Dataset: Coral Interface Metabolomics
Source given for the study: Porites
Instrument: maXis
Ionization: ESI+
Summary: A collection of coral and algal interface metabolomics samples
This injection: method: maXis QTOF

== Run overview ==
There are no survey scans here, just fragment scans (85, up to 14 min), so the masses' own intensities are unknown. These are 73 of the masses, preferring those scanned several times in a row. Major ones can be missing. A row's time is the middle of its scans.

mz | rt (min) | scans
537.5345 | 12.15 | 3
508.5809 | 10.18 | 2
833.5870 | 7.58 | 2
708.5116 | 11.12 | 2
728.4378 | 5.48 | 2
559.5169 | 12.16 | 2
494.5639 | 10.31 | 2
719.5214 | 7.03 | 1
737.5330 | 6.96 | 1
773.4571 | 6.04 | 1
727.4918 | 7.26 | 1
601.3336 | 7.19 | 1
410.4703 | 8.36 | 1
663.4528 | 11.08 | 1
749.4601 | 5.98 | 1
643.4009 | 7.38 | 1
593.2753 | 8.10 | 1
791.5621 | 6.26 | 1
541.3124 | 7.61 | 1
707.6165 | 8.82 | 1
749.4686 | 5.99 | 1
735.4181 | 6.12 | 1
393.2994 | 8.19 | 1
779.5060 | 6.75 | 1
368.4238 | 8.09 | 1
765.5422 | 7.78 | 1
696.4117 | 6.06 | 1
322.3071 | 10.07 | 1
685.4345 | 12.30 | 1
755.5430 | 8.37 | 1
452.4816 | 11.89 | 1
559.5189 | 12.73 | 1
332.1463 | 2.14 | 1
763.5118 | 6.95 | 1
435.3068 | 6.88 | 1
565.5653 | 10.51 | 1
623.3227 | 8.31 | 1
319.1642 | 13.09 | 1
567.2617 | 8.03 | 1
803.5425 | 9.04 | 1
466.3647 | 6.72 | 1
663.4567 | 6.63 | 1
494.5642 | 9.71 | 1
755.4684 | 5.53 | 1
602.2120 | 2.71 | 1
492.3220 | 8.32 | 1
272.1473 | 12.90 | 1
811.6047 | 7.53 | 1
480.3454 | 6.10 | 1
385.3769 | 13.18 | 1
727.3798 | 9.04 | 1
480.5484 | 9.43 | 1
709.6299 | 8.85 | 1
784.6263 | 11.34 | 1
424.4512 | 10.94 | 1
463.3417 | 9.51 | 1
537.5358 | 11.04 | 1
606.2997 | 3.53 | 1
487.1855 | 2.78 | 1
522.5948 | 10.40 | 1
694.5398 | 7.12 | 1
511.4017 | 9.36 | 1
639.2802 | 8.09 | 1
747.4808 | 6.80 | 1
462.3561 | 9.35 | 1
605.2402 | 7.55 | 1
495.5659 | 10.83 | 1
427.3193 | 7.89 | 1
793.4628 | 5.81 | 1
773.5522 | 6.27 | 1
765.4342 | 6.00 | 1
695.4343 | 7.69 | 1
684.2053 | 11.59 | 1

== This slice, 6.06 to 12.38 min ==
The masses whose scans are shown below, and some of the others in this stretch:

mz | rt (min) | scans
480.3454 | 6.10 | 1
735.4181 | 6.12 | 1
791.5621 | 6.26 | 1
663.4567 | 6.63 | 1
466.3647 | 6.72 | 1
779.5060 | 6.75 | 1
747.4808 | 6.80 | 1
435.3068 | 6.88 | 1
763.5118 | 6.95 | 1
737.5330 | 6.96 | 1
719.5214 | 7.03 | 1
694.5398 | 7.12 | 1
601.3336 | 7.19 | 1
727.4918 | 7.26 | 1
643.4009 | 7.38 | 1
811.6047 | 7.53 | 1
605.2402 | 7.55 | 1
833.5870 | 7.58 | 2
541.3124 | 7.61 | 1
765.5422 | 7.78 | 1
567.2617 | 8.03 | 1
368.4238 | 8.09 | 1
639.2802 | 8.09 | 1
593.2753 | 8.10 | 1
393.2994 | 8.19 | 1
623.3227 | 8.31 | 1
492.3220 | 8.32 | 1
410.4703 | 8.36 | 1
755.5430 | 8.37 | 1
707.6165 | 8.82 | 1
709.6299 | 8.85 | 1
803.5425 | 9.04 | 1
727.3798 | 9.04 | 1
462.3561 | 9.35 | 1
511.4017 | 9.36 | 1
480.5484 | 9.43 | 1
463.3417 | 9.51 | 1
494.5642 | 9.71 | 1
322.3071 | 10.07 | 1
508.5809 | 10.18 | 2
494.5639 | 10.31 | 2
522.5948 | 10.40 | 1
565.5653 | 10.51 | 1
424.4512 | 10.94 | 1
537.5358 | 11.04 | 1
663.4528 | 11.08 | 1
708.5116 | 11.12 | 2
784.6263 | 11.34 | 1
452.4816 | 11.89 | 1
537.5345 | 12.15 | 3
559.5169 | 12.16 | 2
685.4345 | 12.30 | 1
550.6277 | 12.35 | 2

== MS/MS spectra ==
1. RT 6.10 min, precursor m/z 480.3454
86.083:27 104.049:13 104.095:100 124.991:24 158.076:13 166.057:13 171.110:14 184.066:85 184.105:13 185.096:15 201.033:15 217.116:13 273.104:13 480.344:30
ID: No confident match or formula.

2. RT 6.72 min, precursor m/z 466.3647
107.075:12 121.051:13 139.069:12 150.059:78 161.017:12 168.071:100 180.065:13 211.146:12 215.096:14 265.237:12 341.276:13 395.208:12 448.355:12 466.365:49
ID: Mass differences fit H2O to 448.355. Candidate ion formulas, none certain: C24H53NO5P+ 0.39.

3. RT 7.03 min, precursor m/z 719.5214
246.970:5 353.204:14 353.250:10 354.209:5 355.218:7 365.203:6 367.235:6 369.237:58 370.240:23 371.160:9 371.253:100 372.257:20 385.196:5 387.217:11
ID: Candidate ion formulas, none certain: C41H71N2O8+ 0.10.

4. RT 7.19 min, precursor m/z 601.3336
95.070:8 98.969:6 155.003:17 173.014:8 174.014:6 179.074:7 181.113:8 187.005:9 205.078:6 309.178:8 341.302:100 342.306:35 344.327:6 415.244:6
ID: Composition C27H54O12P+; not identified further. This scan alone may not settle the call.

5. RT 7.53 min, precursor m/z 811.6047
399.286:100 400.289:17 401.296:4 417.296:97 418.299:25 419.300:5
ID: Composition C48H84NaO8+; not identified further.
Peak assignments: 399.286 = C24H40NaO3+; 417.296 = C24H42NaO4+

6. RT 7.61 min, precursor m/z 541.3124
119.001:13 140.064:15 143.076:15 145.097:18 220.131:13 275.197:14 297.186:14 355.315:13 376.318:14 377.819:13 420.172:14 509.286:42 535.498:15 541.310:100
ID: Mass differences fit CH4O to 509.286. Low-mass fragments fit 145.097 C6H13N2O2+.

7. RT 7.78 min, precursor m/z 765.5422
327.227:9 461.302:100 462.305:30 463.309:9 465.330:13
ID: Ion formula probably C44H78O8P+. Another ion of the same compound would help confirm this.
Peak assignments: 461.302 = C24H46O6P+

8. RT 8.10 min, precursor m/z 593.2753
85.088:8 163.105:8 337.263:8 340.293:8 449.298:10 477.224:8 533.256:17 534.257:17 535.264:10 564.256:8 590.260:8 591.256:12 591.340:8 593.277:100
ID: Ion formula probably C35H37N4O5+. This scan alone may not settle the call.

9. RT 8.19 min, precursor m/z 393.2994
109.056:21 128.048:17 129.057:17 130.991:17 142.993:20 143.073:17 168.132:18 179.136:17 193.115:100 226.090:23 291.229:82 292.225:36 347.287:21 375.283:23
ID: Ion formula probably C24H41O4+. Some main peaks are unassigned, so the spectrum may be mixed.

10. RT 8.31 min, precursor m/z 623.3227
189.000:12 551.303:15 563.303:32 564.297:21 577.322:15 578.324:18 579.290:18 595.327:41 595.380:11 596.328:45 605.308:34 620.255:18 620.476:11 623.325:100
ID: Ion formula probably C37H43N4O5+.

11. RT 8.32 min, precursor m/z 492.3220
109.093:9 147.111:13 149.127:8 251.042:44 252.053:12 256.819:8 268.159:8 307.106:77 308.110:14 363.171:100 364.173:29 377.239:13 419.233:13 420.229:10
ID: Ion formula probably C30H42N3O3+. This scan alone may not settle the call.

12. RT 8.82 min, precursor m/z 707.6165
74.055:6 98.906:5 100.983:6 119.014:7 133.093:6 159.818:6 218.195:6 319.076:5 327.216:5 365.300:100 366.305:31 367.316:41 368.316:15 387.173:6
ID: Ion formula probably C42H84NaO6+. This scan alone may not settle the call.

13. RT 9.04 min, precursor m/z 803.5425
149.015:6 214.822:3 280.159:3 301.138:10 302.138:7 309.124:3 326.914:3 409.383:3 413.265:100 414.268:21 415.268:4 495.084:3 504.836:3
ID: Composition C48H76NaO8+; not identified further. Class: Steroids and steroid derivatives.
Peak assignments: 413.265 = C24H38NaO4+

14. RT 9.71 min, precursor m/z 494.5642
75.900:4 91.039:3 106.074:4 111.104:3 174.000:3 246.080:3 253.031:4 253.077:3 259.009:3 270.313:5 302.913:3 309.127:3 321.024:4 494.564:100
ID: Ion formula probably C34H72N+. This scan alone may not settle the call.

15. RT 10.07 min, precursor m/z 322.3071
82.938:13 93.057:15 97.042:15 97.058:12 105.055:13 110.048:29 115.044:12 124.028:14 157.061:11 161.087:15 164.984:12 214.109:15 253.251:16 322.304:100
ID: Low-mass fragments fit 105.055 C4H9O3+.

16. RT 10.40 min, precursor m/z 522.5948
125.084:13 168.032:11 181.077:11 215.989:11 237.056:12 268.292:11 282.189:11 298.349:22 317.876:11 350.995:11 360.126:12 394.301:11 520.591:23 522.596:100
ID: Ion formula probably C36H76N+. This scan alone may not settle the call. Some main peaks are unassigned, so the spectrum may be mixed.

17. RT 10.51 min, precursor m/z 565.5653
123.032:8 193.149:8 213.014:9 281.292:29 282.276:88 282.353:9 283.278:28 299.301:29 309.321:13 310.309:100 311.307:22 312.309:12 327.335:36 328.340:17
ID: Ion formula probably C36H73N2O2+. This scan alone may not settle the call. Some main peaks are unassigned, so the spectrum may be mixed.

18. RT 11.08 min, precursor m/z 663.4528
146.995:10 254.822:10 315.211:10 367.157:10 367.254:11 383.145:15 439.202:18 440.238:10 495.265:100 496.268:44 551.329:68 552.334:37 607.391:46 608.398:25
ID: [M+H]+ of C42H63O4P; best candidate, uncertain: Tris(2,4-di-tert-butylphenyl)phosphate, CC(C)(C)c1ccc(OP(=O)(Oc2ccc(C(C)(C)C)cc2C(C)(C)C)Oc2ccc(C(C)(C)C)cc2C(C)(C)C)c(C(C)(C)C)c1. Class: Organic phosphoric acids and derivatives.
Ranked candidates for C42H63O4P [M+H]+: Tris(2,4-di-tert-butylphenyl)phosphate, CC(C)(C)c1ccc(OP(=O)(Oc2ccc(C(C)(C)C)cc2C(C)(C)C)Oc2ccc(C(C)(C)C)cc2C(C)(C)C)c(C(C)(C)C)c1: 0.52; tris(2,6-ditert-butylphenyl) phosphate, CC(C)(C)c1cccc(C(C)(C)C)c1OP(=O)(Oc1c(C(C)(C)C)cccc1C(C)(C)C)Oc1c(C(C)(C)C)cccc1C(C)(C)C: 0.05; tris(2,3-ditert-butylphenyl) phosphate, CC(C)(C)c1cccc(OP(=O)(Oc2cccc(C(C)(C)C)c2C(C)(C)C)Oc2cccc(C(C)(C)C)c2C(C)(C)C)c1C(C)(C)C: 0.04; other: 0.39
Peak assignments: 315.211 = C24H27+; 439.202 = C26H32O4P+; 495.265 = C30H40O4P+; 551.329 = C34H48O4P+; 552.334 = C34H49O4P+•; 607.391 = C38H56O4P+; 608.398 = C38H57O4P+•

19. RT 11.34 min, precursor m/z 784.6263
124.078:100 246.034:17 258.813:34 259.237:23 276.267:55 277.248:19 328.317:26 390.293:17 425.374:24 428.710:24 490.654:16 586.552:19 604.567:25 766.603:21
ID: Ion formula probably C45H86NO9+. This scan alone may not settle the call. Some main peaks are unassigned, so the spectrum may be mixed.

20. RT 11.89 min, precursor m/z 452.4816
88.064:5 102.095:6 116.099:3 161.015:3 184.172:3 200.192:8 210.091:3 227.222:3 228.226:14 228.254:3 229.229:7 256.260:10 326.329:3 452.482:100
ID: Ion formula probably C30H62NO+. This scan alone may not settle the call.

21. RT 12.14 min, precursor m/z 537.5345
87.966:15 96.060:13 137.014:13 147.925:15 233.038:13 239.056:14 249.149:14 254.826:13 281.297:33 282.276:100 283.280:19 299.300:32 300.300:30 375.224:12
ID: C34H69N2O2+; most likely C34H68N2O2 as [M+H]+. No structure assigned.

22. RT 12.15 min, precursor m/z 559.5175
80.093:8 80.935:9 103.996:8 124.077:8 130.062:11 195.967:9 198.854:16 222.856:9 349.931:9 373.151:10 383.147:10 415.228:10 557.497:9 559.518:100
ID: Comes out with scan 21, and together they fit one molecule, C34H68N2O2, as [M+H]+ there and [M+Na]+ here. So this ion is probably C34H68N2NaO2+.

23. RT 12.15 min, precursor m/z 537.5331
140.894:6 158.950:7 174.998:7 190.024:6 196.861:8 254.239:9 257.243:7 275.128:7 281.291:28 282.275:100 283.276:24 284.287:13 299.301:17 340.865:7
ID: Ion formula probably C34H69N2O2+. This scan alone may not settle the call. Some main peaks are unassigned, so the spectrum may be mixed.

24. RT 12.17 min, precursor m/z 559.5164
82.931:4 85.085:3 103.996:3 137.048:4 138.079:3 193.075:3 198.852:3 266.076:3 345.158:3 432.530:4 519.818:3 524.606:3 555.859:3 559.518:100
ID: Appears at about the same time as scan 21, and together they fit one molecule, C34H68N2O2, as [M+H]+ there and [M+Na]+ here. The ion is then C34H68N2NaO2+.

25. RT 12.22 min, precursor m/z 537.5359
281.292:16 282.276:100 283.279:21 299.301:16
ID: Ion formula probably C34H69N2O2+. This scan alone may not settle the call.

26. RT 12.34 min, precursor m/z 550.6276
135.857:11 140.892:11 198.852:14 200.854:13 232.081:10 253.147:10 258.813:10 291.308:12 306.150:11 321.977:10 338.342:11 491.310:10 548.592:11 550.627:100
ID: Ion formula probably C38H80N+. Some main peaks are unassigned, so the spectrum may be mixed.

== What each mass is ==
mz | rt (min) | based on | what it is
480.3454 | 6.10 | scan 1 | unlabelled
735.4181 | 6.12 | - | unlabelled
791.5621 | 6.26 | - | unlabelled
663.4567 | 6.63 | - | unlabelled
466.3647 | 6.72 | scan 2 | unlabelled
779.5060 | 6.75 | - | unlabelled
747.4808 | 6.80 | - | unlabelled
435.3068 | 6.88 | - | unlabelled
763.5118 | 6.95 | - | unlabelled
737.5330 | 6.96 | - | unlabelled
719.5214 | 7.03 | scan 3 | unlabelled
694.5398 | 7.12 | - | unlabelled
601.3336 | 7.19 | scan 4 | probably C27H54O12P+
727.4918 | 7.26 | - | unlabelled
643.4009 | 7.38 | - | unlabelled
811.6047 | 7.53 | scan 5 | C48H84NaO8+
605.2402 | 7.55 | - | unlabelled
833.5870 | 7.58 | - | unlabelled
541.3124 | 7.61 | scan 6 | unlabelled
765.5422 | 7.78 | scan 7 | tentatively C44H78O8P+
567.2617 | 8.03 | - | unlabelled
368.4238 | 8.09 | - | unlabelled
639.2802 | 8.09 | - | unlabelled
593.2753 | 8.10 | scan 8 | tentatively C35H37N4O5+
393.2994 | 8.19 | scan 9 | tentatively C24H41O4+ (the spectrum may be mixed)
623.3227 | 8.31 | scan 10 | tentatively C37H43N4O5+
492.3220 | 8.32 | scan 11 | tentatively C30H42N3O3+
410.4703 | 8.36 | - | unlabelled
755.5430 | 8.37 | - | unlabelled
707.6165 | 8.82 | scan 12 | tentatively C42H84NaO6+
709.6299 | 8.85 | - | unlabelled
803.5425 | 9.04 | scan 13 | C48H76NaO8+
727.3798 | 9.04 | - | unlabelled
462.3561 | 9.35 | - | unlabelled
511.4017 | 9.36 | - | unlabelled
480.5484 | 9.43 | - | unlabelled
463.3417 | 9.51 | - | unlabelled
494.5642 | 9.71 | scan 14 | tentatively C34H72N+
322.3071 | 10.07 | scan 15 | unlabelled
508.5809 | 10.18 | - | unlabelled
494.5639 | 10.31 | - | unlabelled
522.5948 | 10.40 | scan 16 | tentatively C36H76N+ (the spectrum may be mixed)
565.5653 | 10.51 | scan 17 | tentatively C36H73N2O2+ (the spectrum may be mixed)
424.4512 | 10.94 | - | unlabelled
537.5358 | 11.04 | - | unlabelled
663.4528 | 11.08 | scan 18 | tentatively Tris(2,4-di-tert-butylphenyl)phosphate, C42H63O4P [M+H]+, usually a lab contaminant
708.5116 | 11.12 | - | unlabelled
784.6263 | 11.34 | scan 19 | tentatively C45H86NO9+ (the spectrum may be mixed)
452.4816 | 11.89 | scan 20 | tentatively C30H62NO+
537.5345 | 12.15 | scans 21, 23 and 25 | probably C34H68N2O2 [M+H]+
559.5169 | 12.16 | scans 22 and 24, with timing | probably [M+Na]+ of the molecule that gives 537.5345 (C34H68N2O2)
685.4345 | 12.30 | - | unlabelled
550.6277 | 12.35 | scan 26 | tentatively C38H80N+ (the spectrum may be mixed)

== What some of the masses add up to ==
- At 12.15 min, 2 masses probably come from one molecule, C34H68N2O2: 537.5345 [M+H]+ and 559.5169 [M+Na]+.